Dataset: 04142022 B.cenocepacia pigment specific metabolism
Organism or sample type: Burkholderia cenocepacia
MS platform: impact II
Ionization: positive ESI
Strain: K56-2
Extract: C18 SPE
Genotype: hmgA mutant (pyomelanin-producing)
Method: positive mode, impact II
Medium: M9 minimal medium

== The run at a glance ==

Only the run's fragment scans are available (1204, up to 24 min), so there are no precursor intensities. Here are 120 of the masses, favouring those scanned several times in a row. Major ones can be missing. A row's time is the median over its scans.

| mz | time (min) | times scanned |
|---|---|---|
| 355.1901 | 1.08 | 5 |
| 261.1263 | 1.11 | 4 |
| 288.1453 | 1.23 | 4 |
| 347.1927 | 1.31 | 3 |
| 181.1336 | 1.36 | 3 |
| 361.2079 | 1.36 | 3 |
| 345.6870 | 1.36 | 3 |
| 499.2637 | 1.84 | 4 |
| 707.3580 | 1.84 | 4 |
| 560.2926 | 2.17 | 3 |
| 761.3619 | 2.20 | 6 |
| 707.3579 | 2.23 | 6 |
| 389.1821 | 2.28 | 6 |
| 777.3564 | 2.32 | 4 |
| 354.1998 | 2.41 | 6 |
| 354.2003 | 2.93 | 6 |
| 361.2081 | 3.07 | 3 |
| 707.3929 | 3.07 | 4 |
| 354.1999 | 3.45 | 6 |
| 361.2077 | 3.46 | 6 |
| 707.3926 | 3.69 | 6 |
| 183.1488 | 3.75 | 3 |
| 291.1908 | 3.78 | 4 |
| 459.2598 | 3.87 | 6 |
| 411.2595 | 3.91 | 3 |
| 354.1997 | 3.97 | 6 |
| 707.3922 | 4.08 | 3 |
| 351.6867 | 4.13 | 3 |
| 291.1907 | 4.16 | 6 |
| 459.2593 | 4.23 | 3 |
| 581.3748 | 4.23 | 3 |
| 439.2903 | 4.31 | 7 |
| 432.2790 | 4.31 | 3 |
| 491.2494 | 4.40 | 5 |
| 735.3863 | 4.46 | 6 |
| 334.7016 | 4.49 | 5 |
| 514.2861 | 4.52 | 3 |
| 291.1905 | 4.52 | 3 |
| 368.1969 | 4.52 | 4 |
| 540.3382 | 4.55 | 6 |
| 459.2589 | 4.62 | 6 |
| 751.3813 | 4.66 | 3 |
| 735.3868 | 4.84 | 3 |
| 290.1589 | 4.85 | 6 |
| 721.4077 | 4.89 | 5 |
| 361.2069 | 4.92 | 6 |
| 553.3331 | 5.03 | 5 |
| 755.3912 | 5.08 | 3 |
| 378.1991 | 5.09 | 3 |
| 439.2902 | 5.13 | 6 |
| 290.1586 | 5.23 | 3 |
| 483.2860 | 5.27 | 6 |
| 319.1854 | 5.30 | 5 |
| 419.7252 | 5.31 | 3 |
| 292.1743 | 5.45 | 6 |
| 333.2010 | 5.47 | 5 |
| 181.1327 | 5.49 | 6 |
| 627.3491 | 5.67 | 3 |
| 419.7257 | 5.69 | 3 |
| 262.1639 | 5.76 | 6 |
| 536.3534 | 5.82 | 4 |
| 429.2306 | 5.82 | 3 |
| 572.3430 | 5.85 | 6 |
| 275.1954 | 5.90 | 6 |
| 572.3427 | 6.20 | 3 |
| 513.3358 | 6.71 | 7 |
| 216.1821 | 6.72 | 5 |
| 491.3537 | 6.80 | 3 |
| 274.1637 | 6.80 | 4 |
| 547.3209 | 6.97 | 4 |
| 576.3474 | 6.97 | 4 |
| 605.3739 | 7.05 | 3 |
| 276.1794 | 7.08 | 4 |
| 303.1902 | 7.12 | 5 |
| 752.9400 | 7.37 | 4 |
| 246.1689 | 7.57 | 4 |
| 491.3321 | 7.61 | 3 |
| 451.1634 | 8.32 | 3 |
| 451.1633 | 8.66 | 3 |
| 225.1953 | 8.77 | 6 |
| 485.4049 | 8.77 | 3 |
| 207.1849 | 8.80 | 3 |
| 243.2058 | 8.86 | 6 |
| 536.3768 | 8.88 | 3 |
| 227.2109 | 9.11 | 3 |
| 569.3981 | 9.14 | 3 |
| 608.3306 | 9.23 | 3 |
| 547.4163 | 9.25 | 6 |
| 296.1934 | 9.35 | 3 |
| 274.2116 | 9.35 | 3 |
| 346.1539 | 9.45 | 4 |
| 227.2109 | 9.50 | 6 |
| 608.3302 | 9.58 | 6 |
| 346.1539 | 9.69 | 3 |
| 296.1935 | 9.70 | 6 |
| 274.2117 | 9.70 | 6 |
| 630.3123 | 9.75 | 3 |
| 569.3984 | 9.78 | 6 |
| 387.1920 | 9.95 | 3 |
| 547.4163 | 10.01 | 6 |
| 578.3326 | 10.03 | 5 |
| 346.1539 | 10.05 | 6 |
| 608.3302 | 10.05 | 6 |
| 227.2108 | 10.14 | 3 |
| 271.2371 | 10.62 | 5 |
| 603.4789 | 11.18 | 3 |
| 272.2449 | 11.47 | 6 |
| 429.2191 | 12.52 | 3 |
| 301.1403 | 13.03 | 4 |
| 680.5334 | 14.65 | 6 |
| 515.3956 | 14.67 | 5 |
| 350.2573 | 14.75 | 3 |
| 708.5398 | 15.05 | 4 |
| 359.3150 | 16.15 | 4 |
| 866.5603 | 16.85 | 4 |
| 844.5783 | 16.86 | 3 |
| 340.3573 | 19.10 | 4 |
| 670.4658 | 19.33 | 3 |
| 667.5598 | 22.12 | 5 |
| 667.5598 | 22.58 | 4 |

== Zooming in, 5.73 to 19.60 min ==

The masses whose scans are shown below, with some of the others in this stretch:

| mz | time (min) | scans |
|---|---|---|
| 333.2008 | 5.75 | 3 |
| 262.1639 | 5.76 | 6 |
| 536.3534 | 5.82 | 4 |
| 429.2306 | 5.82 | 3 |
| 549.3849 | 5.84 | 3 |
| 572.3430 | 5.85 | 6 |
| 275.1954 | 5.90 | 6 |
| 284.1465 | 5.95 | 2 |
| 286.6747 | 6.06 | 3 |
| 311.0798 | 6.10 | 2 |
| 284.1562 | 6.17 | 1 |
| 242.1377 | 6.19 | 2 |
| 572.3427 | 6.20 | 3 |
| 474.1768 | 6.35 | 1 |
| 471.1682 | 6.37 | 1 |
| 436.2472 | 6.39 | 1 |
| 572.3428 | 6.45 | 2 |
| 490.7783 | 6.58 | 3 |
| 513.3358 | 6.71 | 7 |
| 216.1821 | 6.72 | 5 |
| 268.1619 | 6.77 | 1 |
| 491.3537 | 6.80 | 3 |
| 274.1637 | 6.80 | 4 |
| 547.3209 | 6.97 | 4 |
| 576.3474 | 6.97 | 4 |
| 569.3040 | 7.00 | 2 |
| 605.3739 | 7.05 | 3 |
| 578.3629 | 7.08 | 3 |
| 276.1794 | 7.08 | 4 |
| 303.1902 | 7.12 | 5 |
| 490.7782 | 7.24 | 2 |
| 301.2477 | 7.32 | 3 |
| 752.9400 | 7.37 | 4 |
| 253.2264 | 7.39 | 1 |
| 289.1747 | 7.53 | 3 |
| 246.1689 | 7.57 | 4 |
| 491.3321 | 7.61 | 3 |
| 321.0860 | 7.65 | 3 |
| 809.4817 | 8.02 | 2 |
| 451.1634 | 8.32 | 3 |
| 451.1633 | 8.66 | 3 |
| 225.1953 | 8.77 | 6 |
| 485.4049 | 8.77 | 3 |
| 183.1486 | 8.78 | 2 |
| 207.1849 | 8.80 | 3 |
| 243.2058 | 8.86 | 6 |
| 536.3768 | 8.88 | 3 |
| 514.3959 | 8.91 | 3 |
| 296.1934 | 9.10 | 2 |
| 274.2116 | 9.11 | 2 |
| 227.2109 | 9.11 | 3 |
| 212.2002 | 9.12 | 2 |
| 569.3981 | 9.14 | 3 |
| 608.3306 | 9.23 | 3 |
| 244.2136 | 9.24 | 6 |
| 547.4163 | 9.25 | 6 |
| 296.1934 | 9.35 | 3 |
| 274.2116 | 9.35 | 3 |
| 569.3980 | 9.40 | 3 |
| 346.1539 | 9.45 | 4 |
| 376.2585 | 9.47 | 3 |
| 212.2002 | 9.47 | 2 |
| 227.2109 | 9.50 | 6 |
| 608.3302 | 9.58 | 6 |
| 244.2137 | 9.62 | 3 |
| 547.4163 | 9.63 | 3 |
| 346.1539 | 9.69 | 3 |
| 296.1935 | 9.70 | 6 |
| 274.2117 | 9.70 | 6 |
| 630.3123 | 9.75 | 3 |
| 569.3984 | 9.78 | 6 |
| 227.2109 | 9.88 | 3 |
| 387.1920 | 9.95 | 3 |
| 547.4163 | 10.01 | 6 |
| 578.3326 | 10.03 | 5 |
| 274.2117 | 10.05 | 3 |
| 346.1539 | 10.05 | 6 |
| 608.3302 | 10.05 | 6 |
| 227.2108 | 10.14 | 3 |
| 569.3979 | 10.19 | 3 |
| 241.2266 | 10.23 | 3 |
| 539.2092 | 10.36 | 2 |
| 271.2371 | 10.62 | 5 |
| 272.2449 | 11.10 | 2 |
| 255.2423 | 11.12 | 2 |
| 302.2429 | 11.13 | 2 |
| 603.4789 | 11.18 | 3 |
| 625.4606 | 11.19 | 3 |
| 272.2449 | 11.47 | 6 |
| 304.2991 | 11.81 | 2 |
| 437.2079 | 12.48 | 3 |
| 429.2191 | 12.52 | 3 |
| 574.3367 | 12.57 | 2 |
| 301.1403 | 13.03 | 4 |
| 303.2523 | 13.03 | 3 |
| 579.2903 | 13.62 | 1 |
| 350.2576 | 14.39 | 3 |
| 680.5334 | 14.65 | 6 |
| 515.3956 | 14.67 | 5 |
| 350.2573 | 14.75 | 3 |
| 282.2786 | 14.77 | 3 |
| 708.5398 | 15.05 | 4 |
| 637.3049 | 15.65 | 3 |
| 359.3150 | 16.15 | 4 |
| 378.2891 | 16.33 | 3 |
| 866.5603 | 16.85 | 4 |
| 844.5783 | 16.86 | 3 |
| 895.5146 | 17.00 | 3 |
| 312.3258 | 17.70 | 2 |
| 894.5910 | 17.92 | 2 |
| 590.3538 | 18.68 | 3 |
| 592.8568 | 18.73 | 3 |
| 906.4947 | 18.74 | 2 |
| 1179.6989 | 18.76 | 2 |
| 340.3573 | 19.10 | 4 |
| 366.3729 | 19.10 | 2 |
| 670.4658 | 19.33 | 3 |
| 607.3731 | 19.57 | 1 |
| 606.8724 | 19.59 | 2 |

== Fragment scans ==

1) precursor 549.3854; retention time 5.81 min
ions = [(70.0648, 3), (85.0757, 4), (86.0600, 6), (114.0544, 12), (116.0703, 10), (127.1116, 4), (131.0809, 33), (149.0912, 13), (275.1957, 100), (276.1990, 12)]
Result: The ion is C26H53N4O8+. Likely class: Carboxylic acids and derivatives.
Peak formulas, by exact mass: 86.0600: C4H8NO+ | 114.0544: C5H8NO2+ | 116.0703: C5H10NO2+ | 131.0809: C5H11N2O2+ | 149.0912: C5H13N2O3+ | 275.1957: C13H27N2O4+

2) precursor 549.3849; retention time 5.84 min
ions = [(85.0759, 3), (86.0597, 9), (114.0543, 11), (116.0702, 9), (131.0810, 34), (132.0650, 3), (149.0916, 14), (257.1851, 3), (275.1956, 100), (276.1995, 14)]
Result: The ion is C26H53N4O8+. Likely class: Carboxylic acids and derivatives.
Peak formulas, by exact mass: 86.0597: C4H8NO+ | 114.0543: C5H8NO2+ | 116.0702: C5H10NO2+ | 131.0810: C5H11N2O2+ | 149.0916: C5H13N2O3+ | 275.1956: C13H27N2O4+

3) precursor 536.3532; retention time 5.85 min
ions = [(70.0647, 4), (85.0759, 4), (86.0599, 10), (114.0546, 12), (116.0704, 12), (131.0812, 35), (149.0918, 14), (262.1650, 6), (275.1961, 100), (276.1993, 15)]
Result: Low-mass fragments fit 149.0918 C5H13N2O3+, 131.0812 C5H11N2O2+, 116.0704 C5H10NO2+, 114.0546 C5H8NO2+, 86.0599 C4H8NO+.

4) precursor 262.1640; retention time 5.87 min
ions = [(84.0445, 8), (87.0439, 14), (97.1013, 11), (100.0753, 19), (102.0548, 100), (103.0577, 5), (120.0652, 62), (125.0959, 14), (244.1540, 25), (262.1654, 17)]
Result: Ion C12H24NO5+, likely [M+H]+ of C12H23NO5; structure open.
Peak formulas, by exact mass: 84.0445: C4H6NO+ | 87.0439: C4H7O2+ | 97.1013: C7H13+ | 100.0753: C5H10NO+ | 102.0548: C4H8NO2+ | 120.0652: C4H10NO3+ | 125.0959: C8H13O+ | 244.1540: C12H22NO4+ (H2O lost) | 262.1654: C12H24NO5+ precursor

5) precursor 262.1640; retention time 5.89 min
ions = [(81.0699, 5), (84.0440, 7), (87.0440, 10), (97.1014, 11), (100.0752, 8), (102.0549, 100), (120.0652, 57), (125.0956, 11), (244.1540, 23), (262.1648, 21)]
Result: Ion C12H24NO5+, likely [M+H]+ of C12H23NO5; structure open.
Peak formulas, by exact mass: 81.0699: C6H9+ | 84.0440: C4H6NO+ | 87.0440: C4H7O2+ | 97.1014: C7H13+ | 100.0752: C5H10NO+ | 102.0549: C4H8NO2+ | 120.0652: C4H10NO3+ | 125.0956: C8H13O+ | 244.1540: C12H22NO4+ (H2O lost) | 262.1648: C12H24NO5+ precursor

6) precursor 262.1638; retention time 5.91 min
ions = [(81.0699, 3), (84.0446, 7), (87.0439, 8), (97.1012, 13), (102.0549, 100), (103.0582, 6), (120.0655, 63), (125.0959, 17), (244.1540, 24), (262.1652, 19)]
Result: Ion C12H24NO5+, likely [M+H]+ of C12H23NO5; structure open.
Peak formulas, by exact mass: 84.0446: C4H6NO+ | 87.0439: C4H7O2+ | 97.1012: C7H13+ | 102.0549: C4H8NO2+ | 120.0655: C4H10NO3+ | 125.0959: C8H13O+ | 244.1540: C12H22NO4+ (H2O lost) | 262.1652: C12H24NO5+ precursor

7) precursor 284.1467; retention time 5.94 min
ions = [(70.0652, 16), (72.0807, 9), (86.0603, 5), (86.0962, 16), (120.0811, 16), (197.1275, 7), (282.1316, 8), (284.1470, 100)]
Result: Ion C12H23NNaO5+, likely [M+Na]+ of C12H23NO5; structure open. This ion alone may not settle the call.
Peak formulas, by exact mass: 70.0652: C4H8N+ | 72.0807: C4H10N+ | 86.0603: C4H8NO+ | 86.0962: C5H12N+ | 120.0811: C8H10N+ | 284.1470: C12H23NNaO5+ precursor

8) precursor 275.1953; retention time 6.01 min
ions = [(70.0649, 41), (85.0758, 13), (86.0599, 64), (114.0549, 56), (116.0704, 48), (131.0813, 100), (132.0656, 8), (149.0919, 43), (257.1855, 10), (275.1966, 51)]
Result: Ion C13H27N2O4+, likely [M+H]+ of C13H26N2O4; structure open. Likely class: Carboxylic acids and derivatives.
Peak formulas, by exact mass: 70.0649: C4H8N+ | 85.0758: C4H9N2+ | 86.0599: C4H8NO+ | 114.0549: C5H8NO2+ | 116.0704: C5H10NO2+ | 131.0813: C5H11N2O2+ | 132.0656: C5H10NO3+ | 149.0919: C5H13N2O3+ | 257.1855: C13H25N2O3+ (H2O lost) | 275.1966: C13H27N2O4+ precursor
Possible structures for C13H26N2O4 [M+H]+ (probability): CCCCCCCC(=O)N(O)CCCC(N)C(=O)O (in silico): 13% | something else: 87%

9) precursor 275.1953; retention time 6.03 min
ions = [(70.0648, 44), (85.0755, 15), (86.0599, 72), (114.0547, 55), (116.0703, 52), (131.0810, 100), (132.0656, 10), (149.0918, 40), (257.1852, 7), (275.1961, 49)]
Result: Ion C13H27N2O4+, likely [M+H]+ of C13H26N2O4; structure open. Likely class: Carboxylic acids and derivatives.
Peak formulas, by exact mass: 70.0648: C4H8N+ | 85.0755: C4H9N2+ | 86.0599: C4H8NO+ | 114.0547: C5H8NO2+ | 116.0703: C5H10NO2+ | 131.0810: C5H11N2O2+ | 132.0656: C5H10NO3+ | 149.0918: C5H13N2O3+ | 257.1852: C13H25N2O3+ (H2O lost) | 275.1961: C13H27N2O4+ precursor
Possible structures for C13H26N2O4 [M+H]+ (probability): CCCCCCCC(=O)N(O)CCCC(N)C(=O)O (in silico): 13% | something else: 87%

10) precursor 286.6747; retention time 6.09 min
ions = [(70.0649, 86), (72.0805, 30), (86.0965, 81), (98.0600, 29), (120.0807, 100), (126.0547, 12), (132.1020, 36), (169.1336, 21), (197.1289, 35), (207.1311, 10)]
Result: Low-mass fragments fit 86.0965 C5H12N+, 72.0805 C4H10N+, 70.0649 C4H8N+. Commonly read as 86.0965 (leucine or isoleucine immonium), 70.0649 (proline immonium), though other structures fit.

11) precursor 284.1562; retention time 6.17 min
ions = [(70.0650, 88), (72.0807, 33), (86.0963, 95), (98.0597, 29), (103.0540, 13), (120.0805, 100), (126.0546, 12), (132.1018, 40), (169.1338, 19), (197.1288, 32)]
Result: Low-mass fragments fit 169.1338 C9H17N2O+, 132.1018 C6H14NO2+, 86.0963 C5H12N+, 72.0807 C4H10N+, 70.0650 C4H8N+. Commonly read as 86.0963 (leucine or isoleucine immonium), 70.0650 (proline immonium), though other structures fit.

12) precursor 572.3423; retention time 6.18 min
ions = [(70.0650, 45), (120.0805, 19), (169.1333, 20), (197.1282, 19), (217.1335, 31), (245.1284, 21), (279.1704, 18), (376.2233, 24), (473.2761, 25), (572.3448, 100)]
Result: Tentatively CC(C)CC(NC(=O)C(Cc1ccccc1)NC(=O)C1CCCN1C(=O)C1CCCN1C(=O)C(N)C(C)C)C(=O)O or a related isomer (C30H45N5O6, [M+H]+). Likely class: Polypeptides.
Peak formulas, by exact mass: 70.0650: C4H8N+ | 120.0805: C8H10N+ | 169.1333: C9H17N2O+ | 197.1282: C10H17N2O2+ | 217.1335: C13H17N2O+ | 245.1284: C14H17N2O2+ | 279.1704: C15H23N2O3+ | 376.2233: C20H30N3O4+ | 473.2761: C25H37N4O5+ (C5H9NO lost) | 572.3448: C30H46N5O6+ precursor

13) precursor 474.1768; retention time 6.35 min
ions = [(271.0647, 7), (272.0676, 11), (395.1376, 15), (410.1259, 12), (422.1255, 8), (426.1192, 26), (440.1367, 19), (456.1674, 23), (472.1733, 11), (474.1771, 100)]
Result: Ion C25H24N5O5+, likely [M+H]+ of C25H23N5O5; structure open.
Peak formulas, by exact mass: 422.1255: C24H16N5O3+ | 426.1192: C23H16N5O4+ | 440.1367: C24H18N5O4+ | 456.1674: C25H22N5O4+ (H2O lost)

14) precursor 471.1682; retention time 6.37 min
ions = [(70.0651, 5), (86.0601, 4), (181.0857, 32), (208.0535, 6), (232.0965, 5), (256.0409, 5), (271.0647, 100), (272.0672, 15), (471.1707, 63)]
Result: Tentative composition C23H27N4O5S+.
Peak formulas, by exact mass: 70.0651: C4H8N+ | 86.0601: C4H8NO+ | 181.0857: C10H13O3+ | 208.0535: C9H10N3OS+ | 232.0965: C13H14NO3+ | 271.0647: C13H11N4OS+ | 471.1707: C23H27N4O5S+ precursor

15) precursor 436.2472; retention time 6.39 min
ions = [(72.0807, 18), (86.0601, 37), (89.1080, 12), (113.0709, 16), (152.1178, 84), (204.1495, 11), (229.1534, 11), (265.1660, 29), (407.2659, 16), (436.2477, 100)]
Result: Low-mass fragments fit 152.1178 C8H14N3+, 113.0709 C5H9N2O+, 86.0601 C4H8NO+, 72.0807 C4H10N+.

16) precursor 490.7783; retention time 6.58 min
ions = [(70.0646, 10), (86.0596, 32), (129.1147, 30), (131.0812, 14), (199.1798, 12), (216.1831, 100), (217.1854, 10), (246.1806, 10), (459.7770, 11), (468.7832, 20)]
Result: Low-mass fragments fit 131.0812 C5H11N2O2+, 86.0596 C4H8NO+, 70.0646 C4H8N+.

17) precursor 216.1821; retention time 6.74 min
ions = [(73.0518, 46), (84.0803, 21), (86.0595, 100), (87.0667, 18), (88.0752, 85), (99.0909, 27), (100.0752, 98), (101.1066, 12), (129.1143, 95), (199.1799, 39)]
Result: Low-mass fragments fit 101.1066 C5H13N2+, 99.0909 C5H11N2+. Candidate ion formulas, none certain: C9H22N5O+ 0.48.

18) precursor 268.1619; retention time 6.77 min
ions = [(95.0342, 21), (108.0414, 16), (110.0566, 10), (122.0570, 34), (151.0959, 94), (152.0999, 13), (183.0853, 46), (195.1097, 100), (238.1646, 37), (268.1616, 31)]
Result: Ion C11H23N3NaO3+, likely [M+Na]+ of C11H23N3O3; structure open. This ion alone may not settle the call.
Peak formulas, by exact mass: 108.0414: C4H7NNaO+ | 122.0570: C5H9NNaO+ | 195.1097: C8H16N2NaO2+ (C3H7NO lost) | 268.1616: C11H23N3NaO3+ precursor

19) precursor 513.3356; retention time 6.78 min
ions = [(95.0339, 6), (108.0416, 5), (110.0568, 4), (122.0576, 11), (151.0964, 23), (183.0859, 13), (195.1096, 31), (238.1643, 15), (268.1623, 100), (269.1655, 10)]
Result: Appears at about the same time as scan 18, and together they fit one molecule, C11H23N3O3, as [M+Na]+ there and [2M+Na]+ here. So this ion is probably C22H46N6NaO6+.
Peak formulas, by exact mass: 95.0339: C2H7O4+ | 108.0416: C4H7NNaO+ | 122.0576: C5H9NNaO+ | 151.0964: C6H15O4+ | 195.1096: C8H16N2NaO2+

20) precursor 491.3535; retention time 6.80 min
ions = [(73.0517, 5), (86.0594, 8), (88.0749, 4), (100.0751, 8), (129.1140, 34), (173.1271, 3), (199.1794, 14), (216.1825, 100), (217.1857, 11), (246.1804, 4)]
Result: Tentative composition C22H47N6O6+. This ion alone may not settle the call.
Peak formulas, by exact mass: 86.0594: C4H8NO+ | 100.0751: C5H10NO+ | 129.1140: C5H13N4+ | 199.1794: C11H23N2O+ | 246.1804: C11H24N3O3+

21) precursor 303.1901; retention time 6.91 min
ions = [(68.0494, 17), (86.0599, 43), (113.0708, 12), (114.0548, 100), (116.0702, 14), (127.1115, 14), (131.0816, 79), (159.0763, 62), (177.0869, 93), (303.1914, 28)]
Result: Ion C14H27N2O5+, likely [M+H]+ of C14H26N2O5; structure open. Likely class: Carboxylic acids and derivatives.
Peak formulas, by exact mass: 68.0494: C4H6N+ | 86.0599: C4H8NO+ | 113.0708: C5H9N2O+ | 114.0548: C5H8NO2+ | 116.0702: C5H10NO2+ | 127.1115: C8H15O+ | 131.0816: C5H11N2O2+ | 159.0763: C6H11N2O3+ | 177.0869: C6H13N2O4+ | 303.1914: C14H27N2O5+ precursor

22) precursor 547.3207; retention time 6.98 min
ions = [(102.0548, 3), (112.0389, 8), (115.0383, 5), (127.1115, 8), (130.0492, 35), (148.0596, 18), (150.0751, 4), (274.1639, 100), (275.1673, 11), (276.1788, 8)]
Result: Tentative composition C26H47N2O10+.
Peak formulas, by exact mass: 112.0389: C5H6NO2+ | 115.0383: C5H7O3+ | 127.1115: C8H15O+ | 130.0492: C5H8NO3+ | 148.0596: C5H10NO4+ | 150.0751: C5H12NO4+ | 274.1639: C13H24NO5+ | 276.1788: C13H26NO5+

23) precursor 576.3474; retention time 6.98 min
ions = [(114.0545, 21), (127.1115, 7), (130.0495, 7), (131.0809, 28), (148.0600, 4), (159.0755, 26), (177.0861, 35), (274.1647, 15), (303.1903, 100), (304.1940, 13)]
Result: Low-mass fragments fit 159.0755 C6H11N2O3+, 131.0809 C5H11N2O2+, 130.0495 C5H8NO3+, 127.1115 C8H15O+, 114.0545 C5H8NO2+.

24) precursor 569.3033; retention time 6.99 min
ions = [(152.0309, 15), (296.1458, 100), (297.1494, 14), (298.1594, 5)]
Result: Tentative composition C26H46N2NaO10+. This ion alone may not settle the call.
Peak formulas, by exact mass: 152.0309: C5H7NNaO3+ | 296.1458: C13H23NNaO5+ | 298.1594: C22H20N+

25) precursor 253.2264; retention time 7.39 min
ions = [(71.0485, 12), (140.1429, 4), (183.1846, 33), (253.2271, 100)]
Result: Ion C15H29N2O+, likely [M+H]+ of C15H28N2O; structure open.
Peak formulas, by exact mass: 71.0485: C4H7O+ | 140.1429: C9H18N+ | 183.1846: C11H23N2+ (C4H6O lost) | 253.2271: C15H29N2O+ precursor

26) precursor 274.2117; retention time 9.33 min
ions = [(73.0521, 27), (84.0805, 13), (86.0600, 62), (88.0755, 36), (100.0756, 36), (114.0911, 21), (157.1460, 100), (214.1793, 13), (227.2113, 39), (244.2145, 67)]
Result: C13H27N3O3, seen as [M+H]+. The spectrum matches Fragin, CCCCCCCC(=O)NCC(C(C)C)[N+]([O-])=NO (MSI level 2). Compound class: Organic nitrogen compounds / Organonitrogen compounds.
Peak formulas, by exact mass: 84.0805: C5H10N+ | 86.0600: C4H8NO+ | 88.0755: C4H10NO+ | 100.0756: C5H10NO+ | 114.0911: C6H12NO+ | 214.1793: C12H24NO2+ (CH4N2O lost)

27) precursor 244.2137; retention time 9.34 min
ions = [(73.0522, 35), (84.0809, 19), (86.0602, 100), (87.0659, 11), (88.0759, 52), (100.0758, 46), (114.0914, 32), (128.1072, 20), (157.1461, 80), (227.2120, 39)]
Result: Unassigned.

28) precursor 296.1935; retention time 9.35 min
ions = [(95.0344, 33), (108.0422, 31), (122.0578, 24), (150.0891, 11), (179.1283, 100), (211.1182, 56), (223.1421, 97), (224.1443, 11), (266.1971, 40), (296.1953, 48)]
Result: Elutes with scan 26, and together they fit one molecule, C13H27N3O3, as [M+H]+ there and [M+Na]+ here. [M+Na]+ of C13H27N3O3, probably Fragin, CCCCCCCC(=O)NCC(C(C)C)[N+]([O-])=NO. This ion alone may not settle the call.
Peak formulas, by exact mass: 108.0422: C4H7NNaO+ | 122.0578: C5H9NNaO+ | 150.0891: C7H13NNaO+ | 223.1421: C10H20N2NaO2+ (C3H7NO lost) | 296.1953: C13H27N3NaO3+ precursor

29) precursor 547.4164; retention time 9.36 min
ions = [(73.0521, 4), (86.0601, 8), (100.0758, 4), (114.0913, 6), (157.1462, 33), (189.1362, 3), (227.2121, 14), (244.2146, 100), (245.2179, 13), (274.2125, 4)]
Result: Tentative composition C26H55N6O6+.
Peak formulas, by exact mass: 86.0601: C4H8NO+ | 114.0913: C6H12NO+ | 227.2121: C13H27N2O+ | 274.2125: C13H28N3O3+

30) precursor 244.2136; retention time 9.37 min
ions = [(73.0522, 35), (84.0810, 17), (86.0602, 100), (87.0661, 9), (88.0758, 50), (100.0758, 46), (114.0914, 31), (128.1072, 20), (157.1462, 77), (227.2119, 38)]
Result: No annotation.

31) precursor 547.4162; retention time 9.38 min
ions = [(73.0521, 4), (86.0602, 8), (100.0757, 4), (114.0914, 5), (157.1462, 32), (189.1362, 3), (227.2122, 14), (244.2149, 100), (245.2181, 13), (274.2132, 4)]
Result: Tentative composition C26H55N6O6+.
Peak formulas, by exact mass: 86.0602: C4H8NO+ | 114.0914: C6H12NO+ | 227.2122: C13H27N2O+

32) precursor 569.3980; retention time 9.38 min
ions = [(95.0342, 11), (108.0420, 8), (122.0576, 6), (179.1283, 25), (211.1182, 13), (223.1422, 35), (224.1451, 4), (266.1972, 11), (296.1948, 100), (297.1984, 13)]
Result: Comes out with scan 26, and the two masses fit one molecule, C13H27N3O3, as [M+H]+ there and [2M+Na]+ here. The ion is then C26H54N6NaO6+.
Peak formulas, by exact mass: 108.0420: C4H7NNaO+ | 122.0576: C5H9NNaO+ | 266.1972: C13H24N5O+ | 296.1948: C13H27N3NaO3+

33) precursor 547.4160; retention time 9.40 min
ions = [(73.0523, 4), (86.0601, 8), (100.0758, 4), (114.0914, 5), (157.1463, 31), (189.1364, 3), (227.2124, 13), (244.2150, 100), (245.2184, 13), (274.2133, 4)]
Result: Tentative composition C26H55N6O6+.
Peak formulas, by exact mass: 86.0601: C4H8NO+ | 100.0758: C5H10NO+ | 114.0914: C6H12NO+ | 227.2124: C13H27N2O+

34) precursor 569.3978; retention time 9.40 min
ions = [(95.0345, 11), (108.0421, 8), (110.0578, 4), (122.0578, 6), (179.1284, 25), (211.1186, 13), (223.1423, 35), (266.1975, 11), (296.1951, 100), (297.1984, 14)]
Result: Elutes with scan 26, and the two masses fit one molecule, C13H27N3O3, as [M+H]+ there and [2M+Na]+ here. So this ion is probably C26H54N6NaO6+.
Peak formulas, by exact mass: 108.0421: C4H7NNaO+ | 122.0578: C5H9NNaO+ | 211.1186: C9H15N4O2+ | 266.1975: C13H24N5O+

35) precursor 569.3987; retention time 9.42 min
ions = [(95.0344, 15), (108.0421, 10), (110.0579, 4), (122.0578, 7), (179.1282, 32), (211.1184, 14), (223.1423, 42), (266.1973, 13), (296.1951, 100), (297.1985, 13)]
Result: Comes out with scan 26, and together they fit one molecule, C13H27N3O3, as [M+H]+ there and [2M+Na]+ here. The ion is then C26H54N6NaO6+.
Peak formulas, by exact mass: 108.0421: C4H7NNaO+ | 110.0579: C4H9NNaO+ | 122.0578: C5H9NNaO+ | 211.1184: C9H15N4O2+ | 266.1973: C13H24N5O+

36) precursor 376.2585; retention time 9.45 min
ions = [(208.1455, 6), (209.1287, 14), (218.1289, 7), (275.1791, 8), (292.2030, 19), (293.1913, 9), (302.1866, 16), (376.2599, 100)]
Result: [M+H]+ of C21H33N3O3; best candidate, uncertain: CC(C)(C)C(=O)Nc1cc(NC(=O)C(C)(C)C)cc(NC(=O)C(C)(C)C)c1. Likely class: Benzene and substituted derivatives.
Peak formulas, by exact mass: 208.1455: C13H20O2+• | 209.1287: C11H17N2O2+ | 218.1289: C12H16N3O+ | 292.2030: C18H28O3+• | 302.1866: C17H24N3O2+ (C4H10O lost) | 376.2599: C21H34N3O3+ precursor
Possible structures for C21H33N3O3 [M+H]+ (probability): CC(C)(C)C(=O)Nc1cc(NC(=O)C(C)(C)C)cc(NC(=O)C(C)(C)C)c1: 70% | something else: 30%

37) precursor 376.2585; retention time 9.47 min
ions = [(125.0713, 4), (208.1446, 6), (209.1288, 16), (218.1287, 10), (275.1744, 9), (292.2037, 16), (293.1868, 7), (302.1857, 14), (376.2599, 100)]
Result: [M+H]+ of C21H33N3O3, probably CC(C)(C)C(=O)Nc1cc(NC(=O)C(C)(C)C)cc(NC(=O)C(C)(C)C)c1. Likely class: Benzene and substituted derivatives.
Peak formulas, by exact mass: 125.0713: C6H9N2O+ | 208.1446: C11H18N3O+ | 209.1288: C11H17N2O2+ | 218.1287: C12H16N3O+ | 275.1744: C16H23N2O2+ (*c1cc(NC(=O)C(C)(C)C)cc(NC(=O)C(C)(C)C)c1) | 292.2037: C18H28O3+• | 293.1868: C16H25N2O3+ (C5H9N lost) | 302.1857: C17H24N3O2+ (C4H10O lost) | 376.2599: C21H34N3O3+ precursor
Possible structures for C21H33N3O3 [M+H]+ (probability): CC(C)(C)C(=O)Nc1cc(NC(=O)C(C)(C)C)cc(NC(=O)C(C)(C)C)c1: 70% | something else: 30%

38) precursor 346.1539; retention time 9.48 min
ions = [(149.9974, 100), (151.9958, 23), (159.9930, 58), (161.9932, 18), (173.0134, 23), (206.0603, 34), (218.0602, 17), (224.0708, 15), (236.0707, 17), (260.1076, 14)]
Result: Unassigned.

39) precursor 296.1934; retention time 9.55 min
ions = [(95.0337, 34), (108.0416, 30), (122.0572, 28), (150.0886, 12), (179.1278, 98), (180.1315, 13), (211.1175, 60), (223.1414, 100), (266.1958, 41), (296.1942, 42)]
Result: [M+Na]+ of C13H27N3O3, probably Fragin, CCCCCCCC(=O)NCC(C(C)C)[N+]([O-])=NO. This ion alone may not settle the call.
Peak formulas, by exact mass: 108.0416: C4H7NNaO+ | 122.0572: C5H9NNaO+ | 150.0886: C7H13NNaO+ | 223.1414: C10H20N2NaO2+ (C3H7NO lost) | 296.1942: C13H27N3NaO3+ precursor

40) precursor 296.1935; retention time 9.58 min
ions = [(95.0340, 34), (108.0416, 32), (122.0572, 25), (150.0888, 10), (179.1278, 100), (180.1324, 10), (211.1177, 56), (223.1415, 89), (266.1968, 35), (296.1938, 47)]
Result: [M+Na]+ of C13H27N3O3, probably Fragin, CCCCCCCC(=O)NCC(C(C)C)[N+]([O-])=NO. This ion alone may not settle the call.
Peak formulas, by exact mass: 108.0416: C4H7NNaO+ | 122.0572: C5H9NNaO+ | 150.0888: C7H13NNaO+ | 223.1415: C10H20N2NaO2+ (C3H7NO lost) | 296.1938: C13H27N3NaO3+ precursor

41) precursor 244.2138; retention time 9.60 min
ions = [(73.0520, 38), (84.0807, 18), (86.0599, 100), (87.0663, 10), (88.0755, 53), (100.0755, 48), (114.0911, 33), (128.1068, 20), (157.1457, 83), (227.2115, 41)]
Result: No annotation.

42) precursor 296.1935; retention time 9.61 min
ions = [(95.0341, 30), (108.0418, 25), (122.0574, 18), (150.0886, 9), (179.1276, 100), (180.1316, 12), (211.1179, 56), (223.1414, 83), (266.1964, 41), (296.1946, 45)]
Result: [M+Na]+ of C13H27N3O3, probably Fragin, CCCCCCCC(=O)NCC(C(C)C)[N+]([O-])=NO. This ion alone may not settle the call.
Peak formulas, by exact mass: 108.0418: C4H7NNaO+ | 122.0574: C5H9NNaO+ | 150.0886: C7H13NNaO+ | 223.1414: C10H20N2NaO2+ (C3H7NO lost) | 296.1946: C13H27N3NaO3+ precursor

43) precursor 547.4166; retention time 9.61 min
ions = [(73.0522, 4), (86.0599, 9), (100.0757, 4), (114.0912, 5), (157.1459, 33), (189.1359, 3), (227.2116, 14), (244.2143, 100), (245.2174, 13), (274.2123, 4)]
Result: Tentative composition C26H55N6O6+.
Peak formulas, by exact mass: 86.0599: C4H8NO+ | 100.0757: C5H10NO+ | 114.0912: C6H12NO+ | 227.2116: C13H27N2O+ | 274.2123: C13H28N3O3+

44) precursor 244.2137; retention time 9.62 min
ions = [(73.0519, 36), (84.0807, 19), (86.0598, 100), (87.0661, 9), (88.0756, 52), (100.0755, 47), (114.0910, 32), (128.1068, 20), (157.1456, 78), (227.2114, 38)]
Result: Unassigned.

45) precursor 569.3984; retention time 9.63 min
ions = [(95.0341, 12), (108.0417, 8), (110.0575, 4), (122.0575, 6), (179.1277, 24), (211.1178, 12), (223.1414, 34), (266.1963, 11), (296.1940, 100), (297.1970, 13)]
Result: Tentative composition C26H54N6NaO6+.
Peak formulas, by exact mass: 108.0417: C4H7NNaO+ | 122.0575: C5H9NNaO+ | 179.1277: C8H19O4+ | 223.1414: C10H20N2NaO2+ | 296.1940: C13H27N3NaO3+

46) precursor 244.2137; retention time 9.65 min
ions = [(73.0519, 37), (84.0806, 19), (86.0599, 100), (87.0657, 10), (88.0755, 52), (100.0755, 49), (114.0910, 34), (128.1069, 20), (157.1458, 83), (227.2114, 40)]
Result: Not annotated.

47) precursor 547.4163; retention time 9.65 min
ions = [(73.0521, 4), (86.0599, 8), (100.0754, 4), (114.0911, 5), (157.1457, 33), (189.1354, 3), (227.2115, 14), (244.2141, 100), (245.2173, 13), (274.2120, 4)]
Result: Tentative composition C26H55N6O6+.
Peak formulas, by exact mass: 86.0599: C4H8NO+ | 100.0754: C5H10NO+ | 114.0911: C6H12NO+ | 227.2115: C13H27N2O+ | 274.2120: C13H28N3O3+

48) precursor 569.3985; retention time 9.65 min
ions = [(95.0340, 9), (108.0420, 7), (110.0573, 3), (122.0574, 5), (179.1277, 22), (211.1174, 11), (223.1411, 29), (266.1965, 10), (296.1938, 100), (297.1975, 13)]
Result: Tentative composition C26H54N6NaO6+.
Peak formulas, by exact mass: 95.0340: C2H7O4+ | 108.0420: C4H7NNaO+ | 122.0574: C5H9NNaO+ | 179.1277: C8H19O4+ | 211.1174: C8H19O6+ | 223.1411: C10H20N2NaO2+

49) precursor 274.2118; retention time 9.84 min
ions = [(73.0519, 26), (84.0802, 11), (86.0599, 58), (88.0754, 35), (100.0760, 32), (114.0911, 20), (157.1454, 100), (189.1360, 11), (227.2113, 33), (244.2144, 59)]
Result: This mass peaks at the same time as that of scan 39, and the two masses fit one molecule, C13H27N3O3, as [M+Na]+ there and [M+H]+ here. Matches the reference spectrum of Fragin. Formula C13H27N3O3, ion [M+H]+, structure CCCCCCCC(=O)NCC(C(C)C)[N+]([O-])=NO. Class: Organic nitrogen compounds > Organonitrogen compounds.
Peak formulas, by exact mass: 84.0802: C5H10N+ | 86.0599: C4H8NO+ | 88.0754: C4H10NO+ | 100.0760: C5H10NO+ | 114.0911: C6H12NO+

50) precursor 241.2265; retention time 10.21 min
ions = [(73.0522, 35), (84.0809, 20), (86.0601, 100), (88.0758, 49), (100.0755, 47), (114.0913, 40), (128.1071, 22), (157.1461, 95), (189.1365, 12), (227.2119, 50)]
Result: Tentative composition C14H29N2O+.
Peak formulas, by exact mass: 84.0809: C5H10N+ | 86.0601: C4H8NO+ | 88.0758: C4H10NO+ | 100.0755: C5H10NO+ | 114.0913: C6H12NO+ | 128.1071: C7H14NO+ | 227.2119: C13H27N2O+ (CH2 lost)

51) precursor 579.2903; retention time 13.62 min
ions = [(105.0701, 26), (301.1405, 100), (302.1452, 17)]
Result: Tentative composition C32H44NaO8+.
Peak formulas, by exact mass: 105.0701: C8H9+ | 301.1405: C16H22NaO4+

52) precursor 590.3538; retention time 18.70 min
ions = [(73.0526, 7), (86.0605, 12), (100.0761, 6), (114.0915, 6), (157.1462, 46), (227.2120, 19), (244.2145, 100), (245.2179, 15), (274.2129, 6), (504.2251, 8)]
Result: Low-mass fragments fit 114.0915 C6H12NO+, 100.0761 C5H10NO+, 86.0605 C4H8NO+.

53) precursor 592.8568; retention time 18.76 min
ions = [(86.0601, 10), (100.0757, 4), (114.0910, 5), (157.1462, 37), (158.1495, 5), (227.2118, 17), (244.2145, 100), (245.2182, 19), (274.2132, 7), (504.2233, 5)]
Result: Low-mass fragments fit 114.0910 C6H12NO+, 86.0601 C4H8NO+.

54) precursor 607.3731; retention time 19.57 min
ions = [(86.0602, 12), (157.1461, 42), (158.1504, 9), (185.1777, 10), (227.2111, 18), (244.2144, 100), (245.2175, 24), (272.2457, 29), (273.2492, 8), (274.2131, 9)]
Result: Low-mass fragments fit 86.0602 C4H8NO+. Candidate ion formulas, none certain: C36H51N2O6+ 0.18.

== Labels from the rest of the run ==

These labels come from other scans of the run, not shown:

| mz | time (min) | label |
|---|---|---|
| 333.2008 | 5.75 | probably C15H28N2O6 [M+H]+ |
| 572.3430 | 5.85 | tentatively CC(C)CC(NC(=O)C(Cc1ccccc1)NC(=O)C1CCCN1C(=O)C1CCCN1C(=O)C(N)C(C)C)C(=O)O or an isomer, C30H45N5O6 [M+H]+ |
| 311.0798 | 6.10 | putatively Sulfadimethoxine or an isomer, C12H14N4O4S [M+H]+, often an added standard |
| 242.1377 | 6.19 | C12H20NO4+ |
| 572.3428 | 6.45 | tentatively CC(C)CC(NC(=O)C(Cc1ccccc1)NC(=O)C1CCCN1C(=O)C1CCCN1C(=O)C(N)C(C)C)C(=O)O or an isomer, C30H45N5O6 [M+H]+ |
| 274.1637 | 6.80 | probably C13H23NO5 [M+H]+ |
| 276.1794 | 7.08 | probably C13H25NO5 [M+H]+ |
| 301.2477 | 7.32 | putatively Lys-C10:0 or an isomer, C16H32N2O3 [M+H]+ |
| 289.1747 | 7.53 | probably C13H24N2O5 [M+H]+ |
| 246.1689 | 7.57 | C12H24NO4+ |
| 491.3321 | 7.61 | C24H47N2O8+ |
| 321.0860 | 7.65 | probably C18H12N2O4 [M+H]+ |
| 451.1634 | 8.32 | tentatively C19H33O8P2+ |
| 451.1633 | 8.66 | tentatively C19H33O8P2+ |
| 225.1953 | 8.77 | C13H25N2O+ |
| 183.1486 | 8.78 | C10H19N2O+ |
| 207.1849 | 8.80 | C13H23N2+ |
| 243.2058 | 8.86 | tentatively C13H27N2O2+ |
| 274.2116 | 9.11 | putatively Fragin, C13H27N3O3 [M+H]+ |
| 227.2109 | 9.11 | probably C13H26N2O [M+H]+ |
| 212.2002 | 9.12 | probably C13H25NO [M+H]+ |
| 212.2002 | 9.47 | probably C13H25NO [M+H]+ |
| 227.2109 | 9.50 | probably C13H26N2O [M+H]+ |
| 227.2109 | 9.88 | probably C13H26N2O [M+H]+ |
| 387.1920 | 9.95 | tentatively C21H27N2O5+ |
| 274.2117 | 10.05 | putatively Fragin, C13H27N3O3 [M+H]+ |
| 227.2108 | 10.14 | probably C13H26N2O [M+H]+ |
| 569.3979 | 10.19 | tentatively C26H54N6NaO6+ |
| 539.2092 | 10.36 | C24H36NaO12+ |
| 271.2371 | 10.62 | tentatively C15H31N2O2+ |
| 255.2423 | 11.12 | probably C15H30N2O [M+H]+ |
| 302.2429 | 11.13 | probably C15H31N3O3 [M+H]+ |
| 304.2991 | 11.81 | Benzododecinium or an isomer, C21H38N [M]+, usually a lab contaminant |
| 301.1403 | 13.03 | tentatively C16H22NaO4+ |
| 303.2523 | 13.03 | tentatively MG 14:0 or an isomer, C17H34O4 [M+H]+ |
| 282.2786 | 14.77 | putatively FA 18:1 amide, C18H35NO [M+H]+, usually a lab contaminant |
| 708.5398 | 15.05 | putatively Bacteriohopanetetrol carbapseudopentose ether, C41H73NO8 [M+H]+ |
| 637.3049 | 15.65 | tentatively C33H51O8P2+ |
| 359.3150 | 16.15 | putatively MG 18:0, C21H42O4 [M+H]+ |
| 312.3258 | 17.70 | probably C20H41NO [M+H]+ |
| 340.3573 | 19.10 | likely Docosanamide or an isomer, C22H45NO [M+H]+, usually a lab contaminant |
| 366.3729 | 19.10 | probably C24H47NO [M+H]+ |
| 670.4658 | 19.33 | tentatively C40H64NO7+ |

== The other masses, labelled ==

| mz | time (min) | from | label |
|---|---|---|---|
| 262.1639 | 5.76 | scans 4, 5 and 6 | probably C12H23NO5 [M+H]+ |
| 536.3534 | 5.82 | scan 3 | unlabelled |
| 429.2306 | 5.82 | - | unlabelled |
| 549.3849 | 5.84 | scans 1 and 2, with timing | probably [2M+H]+ of the molecule that gives 275.1954 (C13H26N2O4) |
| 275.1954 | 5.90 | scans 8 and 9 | probably C13H26N2O4 [M+H]+ |
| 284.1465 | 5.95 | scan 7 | probably C12H23NO5 [M+Na]+ |
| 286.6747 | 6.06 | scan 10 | unlabelled |
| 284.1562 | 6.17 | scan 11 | unlabelled |
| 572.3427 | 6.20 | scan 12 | tentatively CC(C)CC(NC(=O)C(Cc1ccccc1)NC(=O)C1CCCN1C(=O)C1CCCN1C(=O)C(N)C(C)C)C(=O)O or an isomer, C30H45N5O6 [M+H]+ |
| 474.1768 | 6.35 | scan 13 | probably C25H23N5O5 [M+H]+ |
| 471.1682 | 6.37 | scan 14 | tentatively C23H27N4O5S+ |
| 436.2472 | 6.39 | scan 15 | unlabelled |
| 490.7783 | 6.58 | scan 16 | unlabelled |
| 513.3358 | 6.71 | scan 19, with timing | probably [2M+Na]+ of the molecule that gives 268.1619 (C11H23N3O3) |
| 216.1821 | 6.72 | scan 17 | unlabelled |
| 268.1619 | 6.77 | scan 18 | probably C11H23N3O3 [M+Na]+ |
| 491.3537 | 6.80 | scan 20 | tentatively C22H47N6O6+ |
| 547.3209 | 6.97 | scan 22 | tentatively C26H47N2O10+ |
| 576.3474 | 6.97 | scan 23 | unlabelled |
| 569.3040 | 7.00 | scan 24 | tentatively C26H46N2NaO10+ |
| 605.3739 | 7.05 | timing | probably [2M+H]+ of the molecule that gives 303.1902 (C14H26N2O5) |
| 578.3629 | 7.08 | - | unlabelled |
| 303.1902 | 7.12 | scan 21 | probably C14H26N2O5 [M+H]+ |
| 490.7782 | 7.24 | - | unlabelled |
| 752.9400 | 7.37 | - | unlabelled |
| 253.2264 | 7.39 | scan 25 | probably C15H28N2O [M+H]+ |
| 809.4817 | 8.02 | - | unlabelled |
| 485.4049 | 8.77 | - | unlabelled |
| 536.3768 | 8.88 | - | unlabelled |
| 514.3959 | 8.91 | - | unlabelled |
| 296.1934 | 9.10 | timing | probably [M+Na]+ of the molecule that gives 274.2116 (putatively Fragin) |
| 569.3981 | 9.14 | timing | probably [2M+Na]+ of the molecule that gives 274.2116 (putatively Fragin) |
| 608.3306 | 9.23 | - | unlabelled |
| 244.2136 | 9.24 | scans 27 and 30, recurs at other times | unlabelled (perhaps background, or a peak's tail) |
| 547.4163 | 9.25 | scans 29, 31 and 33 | tentatively C26H55N6O6+ |
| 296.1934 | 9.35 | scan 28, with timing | probably [M+Na]+ of the molecule that gives 274.2116 (putatively Fragin) |
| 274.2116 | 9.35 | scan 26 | putatively Fragin, C13H27N3O3 [M+H]+ |
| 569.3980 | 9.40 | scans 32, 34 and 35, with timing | probably [2M+Na]+ of the molecule that gives 274.2116 (putatively Fragin) |
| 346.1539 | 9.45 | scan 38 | unlabelled |
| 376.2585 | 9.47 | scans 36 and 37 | likely CC(C)(C)C(=O)Nc1cc(NC(=O)C(C)(C)C)cc(NC(=O)C(C)(C)C)c1, C21H33N3O3 [M+H]+, usually a lab contaminant |
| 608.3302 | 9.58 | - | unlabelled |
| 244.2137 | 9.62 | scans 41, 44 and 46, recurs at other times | unlabelled (perhaps background, or a peak's tail) |
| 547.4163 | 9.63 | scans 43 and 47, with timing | probably [2M+H]+ of the molecule that gives 274.2117 (putatively Fragin) |
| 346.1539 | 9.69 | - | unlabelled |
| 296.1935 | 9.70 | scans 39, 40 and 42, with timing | probably [M+Na]+ of the molecule that gives 274.2117 (putatively Fragin) |
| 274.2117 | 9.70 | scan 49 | putatively Fragin, C13H27N3O3 [M+H]+ |
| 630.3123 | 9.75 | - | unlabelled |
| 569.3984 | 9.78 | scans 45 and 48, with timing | probably [2M+Na]+ of the molecule that gives 274.2117 (putatively Fragin) |
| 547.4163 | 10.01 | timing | probably [2M+H]+ of the molecule that gives 274.2117 (putatively Fragin) |
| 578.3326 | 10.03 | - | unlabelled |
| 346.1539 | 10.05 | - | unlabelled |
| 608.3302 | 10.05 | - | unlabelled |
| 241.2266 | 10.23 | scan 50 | tentatively C14H29N2O+ |
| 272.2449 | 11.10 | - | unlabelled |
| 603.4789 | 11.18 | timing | probably [2M+H]+ of the molecule that gives 302.2429 (C15H31N3O3) |
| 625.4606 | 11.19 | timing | probably [2M+Na]+ of the molecule that gives 302.2429 (C15H31N3O3) |
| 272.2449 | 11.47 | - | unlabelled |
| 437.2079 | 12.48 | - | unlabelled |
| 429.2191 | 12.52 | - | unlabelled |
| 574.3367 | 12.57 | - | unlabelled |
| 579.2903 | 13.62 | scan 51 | tentatively C32H44NaO8+ |
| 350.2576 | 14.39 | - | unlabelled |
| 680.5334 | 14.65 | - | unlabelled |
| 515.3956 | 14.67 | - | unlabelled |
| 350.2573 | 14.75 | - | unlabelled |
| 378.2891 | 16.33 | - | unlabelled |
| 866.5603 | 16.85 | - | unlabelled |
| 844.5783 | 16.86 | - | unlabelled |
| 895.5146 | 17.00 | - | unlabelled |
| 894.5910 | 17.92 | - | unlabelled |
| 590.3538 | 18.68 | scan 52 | unlabelled |
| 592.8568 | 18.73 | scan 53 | unlabelled |
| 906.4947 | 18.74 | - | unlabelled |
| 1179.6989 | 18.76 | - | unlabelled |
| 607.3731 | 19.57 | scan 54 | unlabelled |
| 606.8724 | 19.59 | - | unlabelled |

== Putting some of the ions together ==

- At 5.90 min, 2 masses probably come from one molecule, C13H26N2O4: 275.1954 [M+H]+ and 549.3849 [2M+H]+.
- At 6.77 min, 2 masses probably come from one molecule, C11H23N3O3: 268.1619 [M+Na]+ and 513.3358 [2M+Na]+.
- At 7.12 min, 2 masses probably come from one molecule, C14H26N2O5: 303.1902 [M+H]+ and 605.3739 [2M+H]+.
- At 9.11 min, 3 masses probably come from one molecule, putatively Fragin (C13H27N3O3): 274.2116 [M+H]+, 296.1934 [M+Na]+ and 569.3981 [2M+Na]+.
- At 9.35 min, 3 masses probably come from one molecule, putatively Fragin (C13H27N3O3): 274.2116 [M+H]+, 296.1934 [M+Na]+ and 569.3980 [2M+Na]+.
- At 9.70 min, 4 masses probably come from one molecule, putatively Fragin (C13H27N3O3): 274.2117 [M+H]+, 296.1935 [M+Na]+, 547.4163 [2M+H]+ and 569.3984 [2M+Na]+.
- At 10.05 min, 2 masses probably come from one molecule, putatively Fragin (C13H27N3O3): 274.2117 [M+H]+ and 547.4163 [2M+H]+.
- At 11.13 min, 3 masses probably come from one molecule, C15H31N3O3: 302.2429 [M+H]+, 603.4789 [2M+H]+ and 625.4606 [2M+Na]+.